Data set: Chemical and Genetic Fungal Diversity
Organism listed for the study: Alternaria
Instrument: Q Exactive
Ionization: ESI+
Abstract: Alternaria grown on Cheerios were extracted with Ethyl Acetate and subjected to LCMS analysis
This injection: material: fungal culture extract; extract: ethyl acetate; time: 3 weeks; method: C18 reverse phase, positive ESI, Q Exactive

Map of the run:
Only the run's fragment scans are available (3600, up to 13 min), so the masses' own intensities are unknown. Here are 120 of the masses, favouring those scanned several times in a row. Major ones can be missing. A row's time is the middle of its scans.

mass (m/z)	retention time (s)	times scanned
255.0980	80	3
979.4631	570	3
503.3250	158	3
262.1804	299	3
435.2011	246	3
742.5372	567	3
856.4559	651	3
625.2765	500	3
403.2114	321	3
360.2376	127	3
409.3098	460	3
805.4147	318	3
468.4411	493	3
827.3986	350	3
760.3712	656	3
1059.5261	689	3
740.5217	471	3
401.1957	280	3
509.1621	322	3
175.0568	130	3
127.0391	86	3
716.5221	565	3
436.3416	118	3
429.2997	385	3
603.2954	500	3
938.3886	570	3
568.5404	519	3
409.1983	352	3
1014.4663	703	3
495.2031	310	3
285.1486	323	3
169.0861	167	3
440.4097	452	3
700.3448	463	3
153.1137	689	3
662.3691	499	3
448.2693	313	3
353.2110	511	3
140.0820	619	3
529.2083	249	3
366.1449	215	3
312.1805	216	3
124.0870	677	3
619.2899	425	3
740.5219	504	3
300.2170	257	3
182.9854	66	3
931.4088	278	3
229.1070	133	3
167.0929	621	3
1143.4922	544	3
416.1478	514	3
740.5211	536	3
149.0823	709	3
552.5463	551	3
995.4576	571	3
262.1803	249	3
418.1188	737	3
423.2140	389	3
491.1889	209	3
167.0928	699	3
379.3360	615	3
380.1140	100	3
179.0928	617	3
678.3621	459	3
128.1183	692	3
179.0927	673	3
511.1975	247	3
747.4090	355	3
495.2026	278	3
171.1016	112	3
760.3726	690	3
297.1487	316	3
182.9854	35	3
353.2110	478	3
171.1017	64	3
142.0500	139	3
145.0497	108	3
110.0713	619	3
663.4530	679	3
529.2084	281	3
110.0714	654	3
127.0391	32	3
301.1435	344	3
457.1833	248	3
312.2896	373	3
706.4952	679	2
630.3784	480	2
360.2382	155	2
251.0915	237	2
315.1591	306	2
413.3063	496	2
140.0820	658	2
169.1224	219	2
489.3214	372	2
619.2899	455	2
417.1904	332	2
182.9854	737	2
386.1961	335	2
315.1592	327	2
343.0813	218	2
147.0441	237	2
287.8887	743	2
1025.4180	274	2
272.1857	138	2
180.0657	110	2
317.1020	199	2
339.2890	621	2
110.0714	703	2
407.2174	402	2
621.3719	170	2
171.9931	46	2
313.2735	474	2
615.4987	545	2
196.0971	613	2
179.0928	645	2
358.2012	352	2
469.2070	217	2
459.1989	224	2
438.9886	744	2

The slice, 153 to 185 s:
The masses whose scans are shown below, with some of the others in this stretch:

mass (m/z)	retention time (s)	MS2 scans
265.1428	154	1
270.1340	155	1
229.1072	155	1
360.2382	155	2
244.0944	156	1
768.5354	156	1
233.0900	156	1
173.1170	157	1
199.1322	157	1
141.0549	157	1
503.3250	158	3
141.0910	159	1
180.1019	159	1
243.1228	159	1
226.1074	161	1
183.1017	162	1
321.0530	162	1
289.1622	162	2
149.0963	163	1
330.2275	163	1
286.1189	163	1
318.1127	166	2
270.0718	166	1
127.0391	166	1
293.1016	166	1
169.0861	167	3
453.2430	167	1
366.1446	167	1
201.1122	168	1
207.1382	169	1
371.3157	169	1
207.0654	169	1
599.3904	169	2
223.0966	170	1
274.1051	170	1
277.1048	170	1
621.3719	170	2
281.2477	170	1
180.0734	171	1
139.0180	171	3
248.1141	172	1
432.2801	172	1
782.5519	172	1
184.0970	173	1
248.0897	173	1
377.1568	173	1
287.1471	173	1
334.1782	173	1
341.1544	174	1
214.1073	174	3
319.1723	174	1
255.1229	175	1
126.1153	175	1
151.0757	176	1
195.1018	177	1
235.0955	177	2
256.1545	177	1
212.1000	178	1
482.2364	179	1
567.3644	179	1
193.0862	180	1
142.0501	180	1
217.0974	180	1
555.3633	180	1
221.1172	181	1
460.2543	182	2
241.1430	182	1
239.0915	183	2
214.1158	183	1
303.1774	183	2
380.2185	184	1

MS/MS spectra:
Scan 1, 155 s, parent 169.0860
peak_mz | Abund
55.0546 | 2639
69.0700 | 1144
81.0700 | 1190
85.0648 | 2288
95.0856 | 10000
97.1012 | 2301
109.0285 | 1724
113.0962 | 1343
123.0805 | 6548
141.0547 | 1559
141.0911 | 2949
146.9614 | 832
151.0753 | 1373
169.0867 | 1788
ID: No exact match. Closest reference: 2-(hydroxymethyl)benzoic acid, O=C(O)c1ccccc1CO ([M+H]+ 153.0546), shifted by +16.0313 (+CH4). So [M+H]+ of C9H12O3. The scaffold is a hypothesis.
Peak formulas, by exact mass:
  55.0546 C4H7+
  69.0700 C5H9+
  81.0700 C6H9+ loss of C3H4O3
  85.0648 C5H9O+ loss of C4H4O2
  95.0856 C7H11+ loss of C2H2O3
  97.1012 C7H13+ loss of C2O3
  109.0285 C6H5O2+ loss of C3H8O
  113.0962 C7H13O+ loss of C2O2
  123.0805 C8H11O+ loss of CH2O2
  141.0911 C8H13O2+ loss of CO
  151.0753 C9H11O2+ loss of H2O
  169.0867 C9H13O3+ (precursor)

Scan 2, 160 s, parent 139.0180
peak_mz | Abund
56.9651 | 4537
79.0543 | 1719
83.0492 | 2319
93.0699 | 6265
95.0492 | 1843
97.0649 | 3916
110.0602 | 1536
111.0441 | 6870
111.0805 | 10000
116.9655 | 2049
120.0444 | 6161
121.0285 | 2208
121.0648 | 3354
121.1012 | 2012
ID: No annotation.

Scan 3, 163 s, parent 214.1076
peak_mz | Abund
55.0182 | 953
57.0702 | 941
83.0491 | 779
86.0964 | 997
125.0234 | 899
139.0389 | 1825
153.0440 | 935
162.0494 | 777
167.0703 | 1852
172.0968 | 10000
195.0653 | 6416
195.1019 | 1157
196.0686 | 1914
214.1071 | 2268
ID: Composition C10H16NO4+; not identified further. Confidence 1.00.
Peak formulas, by exact mass:
  55.0182 C3H3O+
  57.0702 C4H9+
  83.0491 C5H7O+
  86.0964 C5H12N+
  125.0234 C6H5O3+ loss of C4H11NO
  139.0389 C7H7O3+ loss of C3H9NO
  167.0703 C9H11O3+ loss of CH5NO
  172.0968 C8H14NO3+ loss of C2H2O
  214.1071 C10H16NO4+ (precursor)

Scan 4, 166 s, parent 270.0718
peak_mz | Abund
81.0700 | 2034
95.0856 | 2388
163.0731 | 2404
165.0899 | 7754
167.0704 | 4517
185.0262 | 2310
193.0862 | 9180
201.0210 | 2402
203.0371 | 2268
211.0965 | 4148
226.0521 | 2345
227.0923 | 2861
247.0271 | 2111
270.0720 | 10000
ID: Low-mass fragments fit 95.0856 C7H11+, 81.0700 C6H9+.

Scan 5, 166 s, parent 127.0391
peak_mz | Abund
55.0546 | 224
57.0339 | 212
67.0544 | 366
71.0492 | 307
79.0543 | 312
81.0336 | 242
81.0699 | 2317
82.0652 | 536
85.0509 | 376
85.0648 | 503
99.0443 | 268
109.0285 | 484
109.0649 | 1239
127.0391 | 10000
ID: Composition C6H7O3+; not identified further.

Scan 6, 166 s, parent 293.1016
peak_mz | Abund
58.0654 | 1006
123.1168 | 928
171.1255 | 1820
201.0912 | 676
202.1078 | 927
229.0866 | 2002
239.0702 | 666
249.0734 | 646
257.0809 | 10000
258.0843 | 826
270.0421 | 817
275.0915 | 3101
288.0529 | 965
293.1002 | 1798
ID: Likely Altenuene, COc1cc(O)c2c(c1)C1=CC(O)C(O)CC1(C)OC2=O (C15H16O6, [M+H]+). Confidence 0.74.
Possible structures for C15H16O6 [M+H]+ (probability):
  0.74 Altenuene, COc1cc(O)c2c(c1)C1=CC(O)C(O)CC1(C)OC2=O
  0.26 not listed
Peak formulas, by exact mass:
  201.0912 C13H13O2+ loss of C2H4O4
  229.0866 C14H13O3+ loss of CH2O2 + H2O
  239.0702 C15H11O3+ loss of 3 H2O
  257.0809 C15H13O4+ loss of 2 H2O
  275.0915 C15H15O5+ loss of H2O
  293.1002 C15H17O6+ (precursor)

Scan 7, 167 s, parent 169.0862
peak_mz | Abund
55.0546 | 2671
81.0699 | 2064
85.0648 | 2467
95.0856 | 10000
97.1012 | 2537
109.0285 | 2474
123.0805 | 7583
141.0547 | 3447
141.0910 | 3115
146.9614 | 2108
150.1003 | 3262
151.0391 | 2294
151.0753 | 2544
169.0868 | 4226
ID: Composition C9H13O3+; not identified further. Confidence 1.00.
Peak formulas, by exact mass:
  55.0546 C4H7+
  81.0699 C6H9+ loss of C3H4O3
  85.0648 C5H9O+ loss of C4H4O2
  95.0856 C7H11+ loss of C2H2O3
  97.1012 C7H13+ loss of C2O3
  109.0285 C6H5O2+ loss of C3H8O
  123.0805 C8H11O+ loss of CH2O2
  141.0547 C7H9O3+ loss of C2H4
  141.0910 C8H13O2+ loss of CO
  151.0753 C9H11O2+ loss of H2O
  169.0868 C9H13O3+ (precursor)

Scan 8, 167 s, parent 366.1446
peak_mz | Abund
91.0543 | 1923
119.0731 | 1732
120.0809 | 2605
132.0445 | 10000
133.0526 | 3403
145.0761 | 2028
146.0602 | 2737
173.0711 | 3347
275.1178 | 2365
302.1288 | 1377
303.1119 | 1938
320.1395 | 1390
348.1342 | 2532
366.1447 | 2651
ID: Ion C20H20N3O4+, likely [M+H]+ of C20H19N3O4; structure open. Confidence 0.99. Likely class: Carboxylic acids and derivatives.
Possible structures for C20H19N3O4 [M+H]+ (probability):
  0.19 Raistrickindole A, O=C1C(Cc2ccccc2)N=C(O)C2CC3(O)c4ccccc4NC3ON12
  0.09 2R, 3R-dioxeto-Cyclo-(L-Trp-Phe), O=C1NC(CC23OOC2Nc2ccccc23)C(=O)NC1Cc1ccccc1
  0.72 not listed
Peak formulas, by exact mass:
  91.0543 C7H7+
  119.0731 C8H9N+•
  120.0809 C8H10N+
  132.0445 C8H6NO+
  133.0526 C8H7NO+•
  145.0761 C9H9N2+
  146.0602 C9H8NO+
  173.0711 C10H9N2O+
  275.1178 C18H15N2O+ loss of C2H5NO3
  302.1288 C19H16N3O+ loss of CH2O2 + H2O
  303.1119 C19H15N2O2+ loss of CH5NO2
  320.1395 C19H18N3O2+ loss of CH2O2
  348.1342 C20H18N3O3+ loss of H2O
  366.1447 C20H20N3O4+ (precursor)

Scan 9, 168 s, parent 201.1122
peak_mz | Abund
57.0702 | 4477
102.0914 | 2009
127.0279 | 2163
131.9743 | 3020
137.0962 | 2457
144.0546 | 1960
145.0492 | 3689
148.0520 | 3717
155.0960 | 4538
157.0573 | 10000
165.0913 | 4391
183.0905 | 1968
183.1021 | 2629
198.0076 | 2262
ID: Mass differences fit H2O to 183.1021, 2 H2O to 165.0913, C4H8 to 145.0492, CH2O2 + H2O to 137.0962. Low-mass fragments fit 137.0962 C9H13O+, 57.0702 C4H9+.

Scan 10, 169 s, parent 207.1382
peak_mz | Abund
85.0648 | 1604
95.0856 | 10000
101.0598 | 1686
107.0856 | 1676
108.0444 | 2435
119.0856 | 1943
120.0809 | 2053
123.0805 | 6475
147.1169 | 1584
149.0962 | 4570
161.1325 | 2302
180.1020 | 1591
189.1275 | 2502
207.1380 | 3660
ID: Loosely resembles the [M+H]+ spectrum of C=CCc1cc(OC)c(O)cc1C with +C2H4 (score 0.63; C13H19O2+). Tentative formulas, best first: C13H19O2+, score 0.89. Assuming C13H19O2+: fragments: 189.1275 C13H17O+, 161.1325 C12H17+, 149.0962 C10H13O+, 147.1169 C11H15+, 123.0805 C8H11O+, 119.0856 C9H11+, 107.0856 C8H11+, 101.0598 C5H9O2+, 95.0856 C7H11+, 85.0648 C5H9O+. Mass differences fit H2O to 189.1275, CH2O2 to 161.1325, C2H4O2 to 147.1169.

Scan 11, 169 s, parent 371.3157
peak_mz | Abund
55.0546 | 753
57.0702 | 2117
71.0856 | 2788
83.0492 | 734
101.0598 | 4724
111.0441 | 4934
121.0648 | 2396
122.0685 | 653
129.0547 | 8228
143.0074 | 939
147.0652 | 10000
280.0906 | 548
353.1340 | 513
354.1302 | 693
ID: Tentative: Di(2-ethylhexyl) adipate (C22H42O4, [M+H]+), C(CCC(=O)OCC(CC)CCCC)CC(=O)OCC(CC)CCCC, or a close isomer. Belongs to Lipids and lipid-like molecules / Fatty Acyls.
Peak formulas, by exact mass:
  55.0546 C4H7+
  57.0702 C4H9+
  71.0856 C5H11+
  101.0598 C5H9O2+
  111.0441 C6H7O2+
  129.0547 C6H9O3+
  147.0652 C6H11O4+

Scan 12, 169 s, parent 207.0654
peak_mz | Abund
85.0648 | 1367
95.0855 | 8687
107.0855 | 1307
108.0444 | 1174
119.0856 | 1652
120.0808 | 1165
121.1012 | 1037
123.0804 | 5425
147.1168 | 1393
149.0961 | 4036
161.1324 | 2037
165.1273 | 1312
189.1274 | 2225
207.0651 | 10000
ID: Low-mass fragments fit 119.0856 C9H11+, 85.0648 C5H9O+.

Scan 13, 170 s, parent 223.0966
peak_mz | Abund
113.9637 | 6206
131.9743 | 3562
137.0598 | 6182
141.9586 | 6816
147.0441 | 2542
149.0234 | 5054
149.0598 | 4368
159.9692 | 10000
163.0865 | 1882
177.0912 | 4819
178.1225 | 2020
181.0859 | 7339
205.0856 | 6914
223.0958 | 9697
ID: Ion C12H15O4+, likely [M+H]+ of C12H14O4; structure open. Confidence 0.96.
Peak formulas, by exact mass:
  137.0598 C8H9O2+ loss of C4H6O2
  147.0441 C9H7O2+ loss of C3H8O2
  149.0234 C8H5O3+ loss of C4H10O
  149.0598 C9H9O2+ loss of C3H6O2
  177.0912 C11H13O2+ loss of CH2O2
  181.0859 C10H13O3+ loss of C2H2O
  205.0856 C12H13O3+ loss of H2O
  223.0958 C12H15O4+ (precursor)

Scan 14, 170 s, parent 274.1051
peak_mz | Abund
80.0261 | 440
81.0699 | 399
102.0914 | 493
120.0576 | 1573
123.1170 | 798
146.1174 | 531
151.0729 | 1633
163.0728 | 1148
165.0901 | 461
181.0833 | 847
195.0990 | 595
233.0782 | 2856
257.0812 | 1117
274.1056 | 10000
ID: Tentative composition C13H17NNaO4+. A better scan would help confirm this. Confidence 0.80.
Peak formulas, by exact mass:
  80.0261 C5H4O+•
  81.0699 C6H9+
  102.0914 C5H12NO+
  120.0576 C8H8O+•
  123.1170 C9H15+
  151.0729 C7H12NaO2+
  163.0728 C8H12NaO2+
  165.0901 C10H13O2+
  181.0833 C8H14NaO3+ loss of C5H3NO
  233.0782 C11H14NaO4+ loss of C2H3N
  274.1056 C13H17NNaO4+ (precursor)

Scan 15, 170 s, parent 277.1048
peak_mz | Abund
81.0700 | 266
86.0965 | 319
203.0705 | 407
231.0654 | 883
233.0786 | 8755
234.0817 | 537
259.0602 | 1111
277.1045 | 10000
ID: Tentative composition C13H18NaO5+. Confidence 0.51.
Peak formulas, by exact mass:
  203.0705 C12H11O3+
  233.0786 C11H14NaO4+ loss of C2H4O
  277.1045 C13H18NaO5+ (precursor)

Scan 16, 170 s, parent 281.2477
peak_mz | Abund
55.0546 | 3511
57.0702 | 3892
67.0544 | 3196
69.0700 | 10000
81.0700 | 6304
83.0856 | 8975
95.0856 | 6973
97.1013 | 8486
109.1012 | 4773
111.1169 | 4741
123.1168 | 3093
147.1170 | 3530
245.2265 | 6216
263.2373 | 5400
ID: [M+H]+ of FA 18:2, C18H32O2; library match, given at the level the spectrum supports. Double-bond position and branching are not determined. Class: fatty acid.
Peak formulas, by exact mass:
  57.0702 C4H9+
  67.0544 C5H7+
  69.0700 C5H9+
  81.0700 C6H9+
  83.0856 C6H11+
  95.0856 C7H11+
  97.1013 C7H13+
  109.1012 C8H13+
  111.1169 C8H15+
  123.1168 C9H15+
  147.1170 C11H15+
  245.2265 C18H29+ loss of 2 H2O
  263.2373 C18H31O+ loss of H2O

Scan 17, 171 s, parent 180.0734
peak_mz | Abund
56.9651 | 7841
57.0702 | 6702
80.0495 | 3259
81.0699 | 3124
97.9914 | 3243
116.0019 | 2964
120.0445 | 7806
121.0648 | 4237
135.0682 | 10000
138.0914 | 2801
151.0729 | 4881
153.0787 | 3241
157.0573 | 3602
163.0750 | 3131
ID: Low-mass fragments fit 80.0495 C5H6N+, 57.0702 C4H9+.

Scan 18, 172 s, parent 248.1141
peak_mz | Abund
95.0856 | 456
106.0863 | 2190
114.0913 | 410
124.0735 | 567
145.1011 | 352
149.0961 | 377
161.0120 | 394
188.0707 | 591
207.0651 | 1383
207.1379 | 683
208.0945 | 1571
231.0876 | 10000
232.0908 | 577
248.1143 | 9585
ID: Tentative composition C11H14N5O2+. Confidence 0.61.
Peak formulas, by exact mass:
  95.0856 C7H11+
  231.0876 C11H11N4O2+ loss of NH3
  248.1143 C11H14N5O2+ (precursor)

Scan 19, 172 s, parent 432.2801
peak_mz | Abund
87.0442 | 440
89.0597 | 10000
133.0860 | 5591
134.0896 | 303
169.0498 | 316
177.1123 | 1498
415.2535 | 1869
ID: Likely Nonaethylene glycol, OCCOCCOCCOCCOCCOCCOCCOCCOCCO (C18H38O10, [M+NH4]+). Confidence 0.88. Likely class: Organooxygen compounds.
Possible structures for C18H38O10 [M+NH4]+ (probability):
  0.88 Nonaethylene glycol, OCCOCCOCCOCCOCCOCCOCCOCCOCCO
  0.12 not listed
Peak formulas, by exact mass:
  87.0442 C4H7O2+
  89.0597 C4H9O2+
  133.0860 C6H13O3+
  177.1123 C8H17O4+
  415.2535 C18H39O10+ loss of NH3

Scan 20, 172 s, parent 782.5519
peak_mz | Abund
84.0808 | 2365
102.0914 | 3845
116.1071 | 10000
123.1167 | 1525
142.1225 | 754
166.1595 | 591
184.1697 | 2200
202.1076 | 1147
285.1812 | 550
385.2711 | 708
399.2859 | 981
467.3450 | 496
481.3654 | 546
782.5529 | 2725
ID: Low-mass fragments fit 166.1595 C11H20N+, 142.1225 C8H16NO+, 123.1167 C9H15+, 116.1071 C6H14NO+, 102.0914 C5H12NO+, 84.0808 C5H10N+. Often a marker: 84.0808 (lysine or pipecolate immonium); isomers are possible.

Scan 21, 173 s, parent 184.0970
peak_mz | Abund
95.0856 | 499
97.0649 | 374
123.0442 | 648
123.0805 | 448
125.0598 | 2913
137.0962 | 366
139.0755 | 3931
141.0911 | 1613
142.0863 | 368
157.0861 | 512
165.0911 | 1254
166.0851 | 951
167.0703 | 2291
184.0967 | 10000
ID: Composition C9H14NO3+; not identified further. Confidence 1.00.
Peak formulas, by exact mass:
  95.0856 C7H11+ loss of C2H3NO3
  97.0649 C6H9O+ loss of C3H5NO2
  123.0442 C7H7O2+ loss of C2H7NO
  123.0805 C8H11O+ loss of CH3NO2
  125.0598 C7H9O2+ loss of C2H5NO
  139.0755 C8H11O2+ loss of CH3NO
  141.0911 C8H13O2+ loss of HNCO
  142.0863 C7H12NO2+ loss of C2H2O
  157.0861 C8H13O3+ loss of HCN
  167.0703 C9H11O3+ loss of NH3
  184.0967 C9H14NO3+ (precursor)

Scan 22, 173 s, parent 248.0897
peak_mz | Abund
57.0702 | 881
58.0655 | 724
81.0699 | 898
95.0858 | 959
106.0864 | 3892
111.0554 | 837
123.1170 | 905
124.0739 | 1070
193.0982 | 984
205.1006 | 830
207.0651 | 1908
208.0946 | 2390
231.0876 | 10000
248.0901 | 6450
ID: Tentative composition C11H15NNaO4+. Confidence 0.83.
Peak formulas, by exact mass:
  57.0702 C4H9+
  58.0655 C3H8N+
  81.0699 C6H9+
  95.0858 C7H11+
  106.0864 C4H12NO2+
  123.1170 C9H15+
  124.0739 C5H11NNaO+
  207.0651 C11H11O4+
  231.0876 C11H14NNaO3+•
  248.0901 C11H15NNaO4+ (precursor)

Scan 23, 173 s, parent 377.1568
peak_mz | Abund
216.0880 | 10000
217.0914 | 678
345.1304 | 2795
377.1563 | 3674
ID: Tentative formulas, best first: C16H29N2O4S2+, score 0.36. Mass differences fit CH4O to 345.1304.

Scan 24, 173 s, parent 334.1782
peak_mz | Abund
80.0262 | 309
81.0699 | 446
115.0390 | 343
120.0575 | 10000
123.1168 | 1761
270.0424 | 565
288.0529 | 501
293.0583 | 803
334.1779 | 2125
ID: Ion C16H29ClNO4+, likely [M+H]+ of C16H28ClNO4; structure open. Confidence 0.76.
Possible structures for C16H28ClNO4 [M+H]+ (probability):
  0.14 CC1(C)CC(OC(=O)CCCC(=O)O)CC(C)(C)N1CCCl (in silico)
  0.86 not listed
Peak formulas, by exact mass:
  81.0699 C6H9+
  120.0575 C5H11ClN+
  123.1168 C9H15+
  334.1779 C16H29ClNO4+ (precursor)

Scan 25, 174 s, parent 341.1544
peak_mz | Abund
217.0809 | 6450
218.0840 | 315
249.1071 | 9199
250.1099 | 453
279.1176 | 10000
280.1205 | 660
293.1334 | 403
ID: Ion C11H22N6NaO5+, likely [M+Na]+ of C11H22N6O5; structure open. Confidence 0.77.
Possible structures for C11H22N6O5 [M+Na]+ (probability):
  0.20 COCNc1nc(N(CO)COC)nc(N(CO)COC)n1
  0.17 COCN(CO)c1nc(NCO)nc(N(COC)COC)n1
  0.63 not listed
Peak formulas, by exact mass:
  217.0809 C6H11N5O4+•
  249.1071 C8H14N6NaO2+ loss of C3H8O3
  279.1176 C9H16N6NaO3+ loss of C2H6O2
  293.1334 C10H18N6NaO3+ loss of CH4O2

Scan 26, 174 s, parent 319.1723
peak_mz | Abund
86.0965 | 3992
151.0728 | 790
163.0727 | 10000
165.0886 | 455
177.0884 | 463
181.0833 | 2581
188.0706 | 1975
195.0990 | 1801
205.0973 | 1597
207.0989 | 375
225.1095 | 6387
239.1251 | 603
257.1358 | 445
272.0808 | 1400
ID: Comes out with scan 25, and together they fit one molecule, C11H22N6O5, as [M+Na]+ there and [M+H]+ here. [M+H]+ of C11H22N6O5; a weak lead is COCN(CO)c1nc(NCO)nc(N(COC)COC)n1 or something close to it. Confidence 0.52.
Possible structures for C11H22N6O5 [M+H]+ (probability):
  0.30 COCN(CO)c1nc(NCO)nc(N(COC)COC)n1
  0.24 COCNc1nc(N(CO)COC)nc(N(CO)COC)n1
  0.46 not listed
Peak formulas, by exact mass:
  86.0965 C5H12N+
  163.0727 C6H7N6+
  165.0886 C6H9N6+
  225.1095 C8H13N6O2+
  239.1251 C9H15N6O2+
  257.1358 C9H17N6O3+ loss of C2H6O2

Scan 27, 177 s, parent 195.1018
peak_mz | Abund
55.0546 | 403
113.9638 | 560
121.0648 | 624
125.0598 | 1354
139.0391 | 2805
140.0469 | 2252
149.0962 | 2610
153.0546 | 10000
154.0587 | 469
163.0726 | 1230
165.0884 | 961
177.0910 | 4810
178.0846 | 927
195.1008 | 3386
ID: Composition C11H15O3+; not identified further. Confidence 0.99.
Peak formulas, by exact mass:
  55.0546 C4H7+
  121.0648 C8H9O+ loss of C3H6O2
  125.0598 C7H9O2+ loss of C4H6O
  139.0391 C7H7O3+ loss of C4H8
  140.0469 C7H8O3+•
  149.0962 C10H13O+ loss of CH2O2
  153.0546 C8H9O3+ loss of C3H6
  177.0910 C11H13O2+ loss of H2O
  195.1008 C11H15O3+ (precursor)

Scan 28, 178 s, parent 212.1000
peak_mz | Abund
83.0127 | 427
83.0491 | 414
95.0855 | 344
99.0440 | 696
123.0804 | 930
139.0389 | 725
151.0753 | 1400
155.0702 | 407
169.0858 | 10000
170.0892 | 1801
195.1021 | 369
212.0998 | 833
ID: Tentative composition C11H15O4+. The selected precursor is its M+1 isotope peak. Confidence 0.64.

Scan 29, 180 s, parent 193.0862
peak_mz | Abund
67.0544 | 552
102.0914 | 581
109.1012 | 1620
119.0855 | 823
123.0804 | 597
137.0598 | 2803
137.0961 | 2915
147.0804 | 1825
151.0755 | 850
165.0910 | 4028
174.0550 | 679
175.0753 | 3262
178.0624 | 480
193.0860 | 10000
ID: Composition C11H13O3+; not identified further. Confidence 1.00.
Peak formulas, by exact mass:
  67.0544 C5H7+
  109.1012 C8H13+ loss of C3O3
  119.0855 C9H11+ loss of C2H2O3
  123.0804 C8H11O+ loss of C3H2O2
  137.0598 C8H9O2+ loss of C3H4O
  137.0961 C9H13O+ loss of C2O2
  147.0804 C10H11O+ loss of CH2O2
  151.0755 C9H11O2+ loss of C2H2O
  165.0910 C10H13O2+ loss of CO
  175.0753 C11H11O2+ loss of H2O
  178.0624 C10H10O3+•
  193.0860 C11H13O3+ (precursor)

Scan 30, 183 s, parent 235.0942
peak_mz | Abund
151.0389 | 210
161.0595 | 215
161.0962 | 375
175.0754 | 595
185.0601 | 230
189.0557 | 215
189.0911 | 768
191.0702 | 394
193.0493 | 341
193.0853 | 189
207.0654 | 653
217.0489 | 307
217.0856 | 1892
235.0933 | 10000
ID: Composition C11H16NaO4+; not identified further. This ion alone may not settle the call.

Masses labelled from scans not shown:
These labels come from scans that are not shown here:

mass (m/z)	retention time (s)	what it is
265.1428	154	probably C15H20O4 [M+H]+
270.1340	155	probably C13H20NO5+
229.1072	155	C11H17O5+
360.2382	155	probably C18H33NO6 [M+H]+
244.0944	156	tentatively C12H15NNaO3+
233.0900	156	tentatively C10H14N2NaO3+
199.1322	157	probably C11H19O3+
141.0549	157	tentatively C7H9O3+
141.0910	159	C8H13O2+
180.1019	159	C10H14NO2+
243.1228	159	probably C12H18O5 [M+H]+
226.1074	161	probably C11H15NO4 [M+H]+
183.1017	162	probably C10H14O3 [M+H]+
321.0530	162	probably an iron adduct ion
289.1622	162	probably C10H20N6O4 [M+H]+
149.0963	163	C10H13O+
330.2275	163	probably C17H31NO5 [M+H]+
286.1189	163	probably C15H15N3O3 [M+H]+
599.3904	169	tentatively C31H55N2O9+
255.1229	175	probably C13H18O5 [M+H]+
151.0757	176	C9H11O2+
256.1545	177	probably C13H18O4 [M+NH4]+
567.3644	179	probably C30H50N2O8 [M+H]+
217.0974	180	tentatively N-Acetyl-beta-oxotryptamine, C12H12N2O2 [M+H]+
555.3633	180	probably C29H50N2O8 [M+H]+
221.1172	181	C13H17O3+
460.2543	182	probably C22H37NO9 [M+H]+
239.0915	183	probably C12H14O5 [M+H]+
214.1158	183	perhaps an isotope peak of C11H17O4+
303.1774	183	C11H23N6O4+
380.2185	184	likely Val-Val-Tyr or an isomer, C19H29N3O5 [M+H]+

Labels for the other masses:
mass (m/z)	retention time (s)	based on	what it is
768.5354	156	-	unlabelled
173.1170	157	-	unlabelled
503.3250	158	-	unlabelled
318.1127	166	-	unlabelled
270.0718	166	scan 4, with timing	probably [M+2Na-H]+ of the molecule that gives 226.1074 (C11H15NO4)
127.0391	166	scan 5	probably C6H7O3+
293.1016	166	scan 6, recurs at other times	likely Altenuene, C15H16O6 [M+H]+ (perhaps background, or a peak's tail)
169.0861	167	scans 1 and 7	probably C9H12O3 [M+H]+
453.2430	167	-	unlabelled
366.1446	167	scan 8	probably C20H19N3O4 [M+H]+
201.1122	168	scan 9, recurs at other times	unlabelled (perhaps background, or a peak's tail)
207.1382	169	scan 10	unlabelled
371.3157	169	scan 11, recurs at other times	tentatively Di(2-ethylhexyl) adipate or an isomer, C22H42O4 [M+H]+, usually a lab contaminant (perhaps background, or a peak's tail)
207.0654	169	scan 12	unlabelled
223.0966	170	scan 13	probably C12H14O4 [M+H]+
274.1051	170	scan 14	tentatively C13H17NNaO4+
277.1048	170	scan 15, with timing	probably [M+Na]+ of the molecule that gives 255.1229 (C13H18O5)
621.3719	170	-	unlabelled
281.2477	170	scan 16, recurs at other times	putatively FA 18:2, C18H32O2 [M+H]+ (perhaps background, or a peak's tail)
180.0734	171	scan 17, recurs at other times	unlabelled (perhaps background, or a peak's tail)
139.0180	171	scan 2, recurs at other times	unlabelled (perhaps background, or a peak's tail)
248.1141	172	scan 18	tentatively C11H14N5O2+
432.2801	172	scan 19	likely Nonaethylene glycol, C18H38O10 [M+NH4]+, usually a lab contaminant
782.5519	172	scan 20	unlabelled
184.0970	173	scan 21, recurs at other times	C9H14NO3+ (perhaps background, or a peak's tail)
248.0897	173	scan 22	tentatively C11H15NNaO4+
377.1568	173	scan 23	unlabelled
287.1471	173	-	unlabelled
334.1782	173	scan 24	probably C16H28ClNO4 [M+H]+
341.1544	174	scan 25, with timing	probably [M+Na]+ of the molecule that gives 319.1723 (tentatively COCN(CO)c1nc(NCO)nc(N(COC)COC)n1 or an isomer), usually a lab contaminant
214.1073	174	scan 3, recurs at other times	C10H16NO4+ (perhaps background, or a peak's tail)
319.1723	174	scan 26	tentatively COCN(CO)c1nc(NCO)nc(N(COC)COC)n1 or an isomer, C11H22N6O5 [M+H]+, usually a lab contaminant
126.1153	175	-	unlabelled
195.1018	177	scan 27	C11H15O3+
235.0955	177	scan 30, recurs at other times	probably C11H16NaO4+ (perhaps background, or a peak's tail)
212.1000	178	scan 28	perhaps an isotope peak of C11H15O4+
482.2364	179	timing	probably [M+Na]+ of the molecule that gives 460.2543 (C22H37NO9)
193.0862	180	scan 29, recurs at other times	C11H13O3+ (perhaps background, or a peak's tail)
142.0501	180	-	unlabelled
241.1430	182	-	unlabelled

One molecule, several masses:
- At 161 s, 2 masses probably come from one molecule, C11H15NO4: 226.1074 [M+H]+ and 270.0718 [M+2Na-H]+.
- At 174 s, 2 masses probably come from one molecule, tentatively COCN(CO)c1nc(NCO)nc(N(COC)COC)n1 or an isomer (C11H22N6O5), usually a lab contaminant: 319.1723 [M+H]+ and 341.1544 [M+Na]+.
- At 175 s, 2 masses probably come from one molecule, C13H18O5: 255.1229 [M+H]+ and 277.1048 [M+Na]+.
- At 182 s, 2 masses probably come from one molecule, C22H37NO9: 460.2543 [M+H]+ and 482.2364 [M+Na]+.